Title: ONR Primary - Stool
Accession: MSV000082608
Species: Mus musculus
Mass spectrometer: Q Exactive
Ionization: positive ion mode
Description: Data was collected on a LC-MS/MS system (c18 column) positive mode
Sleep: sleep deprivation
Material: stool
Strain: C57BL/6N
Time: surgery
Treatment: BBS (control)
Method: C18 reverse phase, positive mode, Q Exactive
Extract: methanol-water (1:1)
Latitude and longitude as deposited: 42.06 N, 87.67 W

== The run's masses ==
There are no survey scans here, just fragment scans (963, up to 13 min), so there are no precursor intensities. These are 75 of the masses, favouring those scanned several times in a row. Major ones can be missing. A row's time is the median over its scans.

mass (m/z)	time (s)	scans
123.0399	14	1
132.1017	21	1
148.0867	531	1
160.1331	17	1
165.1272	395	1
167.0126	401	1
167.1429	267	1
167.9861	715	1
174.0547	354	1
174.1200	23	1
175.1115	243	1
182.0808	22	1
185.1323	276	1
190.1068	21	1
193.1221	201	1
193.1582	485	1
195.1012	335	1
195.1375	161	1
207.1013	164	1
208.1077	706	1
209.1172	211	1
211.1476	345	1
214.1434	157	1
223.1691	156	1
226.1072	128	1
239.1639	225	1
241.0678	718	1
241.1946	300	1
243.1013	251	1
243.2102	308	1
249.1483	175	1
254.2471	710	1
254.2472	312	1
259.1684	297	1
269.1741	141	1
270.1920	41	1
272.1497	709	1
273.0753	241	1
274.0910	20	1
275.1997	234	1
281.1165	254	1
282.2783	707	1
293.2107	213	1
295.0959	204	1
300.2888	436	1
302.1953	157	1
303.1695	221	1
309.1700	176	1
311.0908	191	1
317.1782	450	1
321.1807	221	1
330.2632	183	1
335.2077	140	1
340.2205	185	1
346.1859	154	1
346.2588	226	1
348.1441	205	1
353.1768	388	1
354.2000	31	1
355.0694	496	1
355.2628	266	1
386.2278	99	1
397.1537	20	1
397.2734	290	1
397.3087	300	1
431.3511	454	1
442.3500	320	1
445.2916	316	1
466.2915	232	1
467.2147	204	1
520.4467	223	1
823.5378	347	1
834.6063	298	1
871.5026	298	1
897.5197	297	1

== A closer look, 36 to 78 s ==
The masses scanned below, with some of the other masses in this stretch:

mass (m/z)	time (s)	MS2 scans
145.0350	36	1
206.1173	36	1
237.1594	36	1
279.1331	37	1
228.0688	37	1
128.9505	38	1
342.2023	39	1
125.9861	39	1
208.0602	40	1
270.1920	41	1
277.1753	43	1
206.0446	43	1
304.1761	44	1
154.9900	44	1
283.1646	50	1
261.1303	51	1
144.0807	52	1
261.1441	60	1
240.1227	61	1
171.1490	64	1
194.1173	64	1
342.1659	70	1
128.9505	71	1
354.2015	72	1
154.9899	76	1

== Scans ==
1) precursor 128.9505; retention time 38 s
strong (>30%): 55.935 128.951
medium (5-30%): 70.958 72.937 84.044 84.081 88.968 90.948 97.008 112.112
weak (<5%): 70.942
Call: Likely inorganic or metal-containing ion. Estimated probability 0.80.

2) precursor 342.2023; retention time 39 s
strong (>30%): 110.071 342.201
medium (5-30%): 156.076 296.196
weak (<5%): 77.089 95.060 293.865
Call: Likely formula C16H27N3O5 ([M+H]+, ion C16H28N3O5+). Estimated probability 0.87.
Ranked candidates for C16H27N3O5 [M+H]+: O=C(CC(O)CCCCCCCO)NC(Cc1cnc[nH]1)C(=O)O (in silico) 0.16; something else 0.84
Assigned peaks: 95.060: C5H7N2+; 110.071: C5H8N3+; 156.076: C6H10N3O2+; 296.196: C15H26N3O3+; 342.201: precursor

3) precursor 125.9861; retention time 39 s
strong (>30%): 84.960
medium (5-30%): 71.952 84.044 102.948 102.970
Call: Likely inorganic or metal-containing ion. Estimated probability 0.80.

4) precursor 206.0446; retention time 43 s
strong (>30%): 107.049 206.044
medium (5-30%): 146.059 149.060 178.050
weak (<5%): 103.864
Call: Likely formula C10H7NO4 ([M+H]+, ion C10H8NO4+). Estimated probability 0.76.
Ranked candidates for C10H7NO4 [M+H]+: 6-hydroxy-4-oxochromene-2-carboxamide, NC(=O)c1cc(=O)c2cc(O)ccc2o1 0.22; 7-hydroxy-4-oxochromene-2-carboxamide, NC(=O)c1cc(=O)c2ccc(O)cc2o1 0.05; 6,8-dihydroxyisoquinoline-3-carboxylic acid, O=C(O)c1cc2cc(O)cc(O)c2cn1 0.04; 1,3-dioxo-4H-isoquinoline-7-carboxylic acid, O=C1Cc2ccc(C(=O)O)cc2C(=O)N1 0.03; something else 0.66
Assigned peaks: 107.049: C7H7O+; 178.050: C9H8NO3+; 206.044: precursor

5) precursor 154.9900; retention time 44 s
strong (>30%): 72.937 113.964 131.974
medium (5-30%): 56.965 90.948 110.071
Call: Likely inorganic or metal-containing ion. Estimated probability 0.80.

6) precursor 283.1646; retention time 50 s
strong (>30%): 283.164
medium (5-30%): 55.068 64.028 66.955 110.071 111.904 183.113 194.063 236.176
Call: Tentative composition C14H23N2O4+. A better scan would help confirm this.

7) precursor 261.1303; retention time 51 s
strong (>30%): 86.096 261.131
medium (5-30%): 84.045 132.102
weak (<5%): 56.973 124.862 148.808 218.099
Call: Fragments with one fitting formula: 132.102 C6H14NO2+, 86.096 C5H12N+, 84.045 C4H6NO+. Possible markers: 86.096 (leucine or isoleucine immonium), 84.045 (glutamate or glutamine fragment).

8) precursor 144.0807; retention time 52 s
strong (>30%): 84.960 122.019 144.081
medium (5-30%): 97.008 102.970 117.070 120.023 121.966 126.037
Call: Tentative composition C10H10N+. This spectrum alone may not be enough to confirm it. Some main peaks are unassigned, so the spectrum may be mixed.

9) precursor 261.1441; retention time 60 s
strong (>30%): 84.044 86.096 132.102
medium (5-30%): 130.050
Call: Tentatively gamma-Glutamylleucine, CC(C)CC(NC(=O)CCC(N)C(=O)O)C(=O)O or a related isomer (C11H20N2O5, [M+H]+). Estimated probability 0.57. Likely class: Carboxylic acids and derivatives.
Assigned peaks: 84.044: C4H6NO+; 86.096: C5H12N+; 130.050: C5H8NO3+; 132.102: C6H14NO2+

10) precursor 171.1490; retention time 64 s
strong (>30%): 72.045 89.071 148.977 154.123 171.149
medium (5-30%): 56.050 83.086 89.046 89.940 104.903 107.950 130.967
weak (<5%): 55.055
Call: Tentatively 3-Cyclohexyl-1,1-dimethylurea, CN(C)C(=O)NC1CCCCC1 (C9H18N2O, [M+H]+). Estimated probability 0.57.
Ranked candidates for C9H18N2O [M+H]+: 3-Cyclohexyl-1,1-dimethylurea, CN(C)C(=O)NC1CCCCC1 0.57; something else 0.43
Assigned peaks: 55.055: C4H7+; 56.050: C3H6N+; 72.045: C3H6NO+; 83.086: C6H11+; 89.071: C3H9N2O+; 154.123: C9H16NO+; 171.149: precursor

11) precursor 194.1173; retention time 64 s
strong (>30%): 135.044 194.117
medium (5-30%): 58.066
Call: Tentatively (4-carboxyphenyl)methyl-trimethylazanium, C[N+](C)(C)Cc1ccc(C(=O)O)cc1 or a related isomer (C11H16NO2, [M]+). Estimated probability 0.52.
Ranked candidates for C11H16NO2 [M]+: (4-carboxyphenyl)methyl-trimethylazanium, C[N+](C)(C)Cc1ccc(C(=O)O)cc1 0.50; (3-carboxyphenyl)methyl-trimethylazanium, C[N+](C)(C)Cc1cccc(C(=O)O)c1 0.06; something else 0.44
Assigned peaks: 58.066: C3H8N+; 135.044: C8H7O2+; 194.117: precursor

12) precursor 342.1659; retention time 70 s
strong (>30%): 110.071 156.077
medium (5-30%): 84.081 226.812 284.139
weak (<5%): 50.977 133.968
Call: Tentative composition C15H24N3O6+. A better scan would help confirm this. Estimated probability 0.68.
Assigned peaks: 84.081: C5H10N+; 110.071: C5H8N3+; 156.077: C6H10N3O2+

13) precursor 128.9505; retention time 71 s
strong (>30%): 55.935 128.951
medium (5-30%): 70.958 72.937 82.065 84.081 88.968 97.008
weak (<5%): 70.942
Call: Likely inorganic or metal-containing ion. Estimated probability 0.80.

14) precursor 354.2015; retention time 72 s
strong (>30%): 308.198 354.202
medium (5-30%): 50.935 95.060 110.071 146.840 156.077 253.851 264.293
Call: Likely formula C17H27N3O5 ([M+H]+, ion C17H28N3O5+).

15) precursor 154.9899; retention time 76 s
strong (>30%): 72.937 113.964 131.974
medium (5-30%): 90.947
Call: Likely inorganic or metal-containing ion. Estimated probability 0.80.

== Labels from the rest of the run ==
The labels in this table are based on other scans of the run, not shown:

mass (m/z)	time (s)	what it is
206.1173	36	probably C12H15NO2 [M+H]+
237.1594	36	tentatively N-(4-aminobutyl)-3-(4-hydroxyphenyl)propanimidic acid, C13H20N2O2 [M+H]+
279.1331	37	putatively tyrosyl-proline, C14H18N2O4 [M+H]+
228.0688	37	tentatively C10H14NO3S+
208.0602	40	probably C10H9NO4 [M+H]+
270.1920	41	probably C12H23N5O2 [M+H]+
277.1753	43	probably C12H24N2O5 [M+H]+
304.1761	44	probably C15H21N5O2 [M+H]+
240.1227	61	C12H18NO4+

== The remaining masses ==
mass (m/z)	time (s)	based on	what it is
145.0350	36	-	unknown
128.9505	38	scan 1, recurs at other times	probably an inorganic or metal-containing ion (perhaps background, or a peak's tail)
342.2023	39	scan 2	probably C16H27N3O5 [M+H]+
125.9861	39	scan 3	probably an inorganic or metal-containing ion
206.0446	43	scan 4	probably C10H7NO4 [M+H]+
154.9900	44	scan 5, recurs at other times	probably an inorganic or metal-containing ion (perhaps background, or a peak's tail)
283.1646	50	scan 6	tentatively C14H23N2O4+
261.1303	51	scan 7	unknown
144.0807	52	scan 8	tentatively C10H10N+ (the spectrum may be mixed)
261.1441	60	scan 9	tentatively gamma-Glutamylleucine or an isomer, C11H20N2O5 [M+H]+
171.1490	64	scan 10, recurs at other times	tentatively 3-Cyclohexyl-1,1-dimethylurea, C9H18N2O [M+H]+ (perhaps background, or a peak's tail)
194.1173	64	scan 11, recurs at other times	tentatively (4-carboxyphenyl)methyl-trimethylazanium or an isomer, C11H16NO2 [M]+, usually a lab contaminant (perhaps background, or a peak's tail)
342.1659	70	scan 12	tentatively C15H24N3O6+
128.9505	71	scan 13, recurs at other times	probably an inorganic or metal-containing ion (perhaps background, or a peak's tail)
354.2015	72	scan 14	probably C17H27N3O5 [M+H]+
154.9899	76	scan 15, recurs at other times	probably an inorganic or metal-containing ion (perhaps background, or a peak's tail)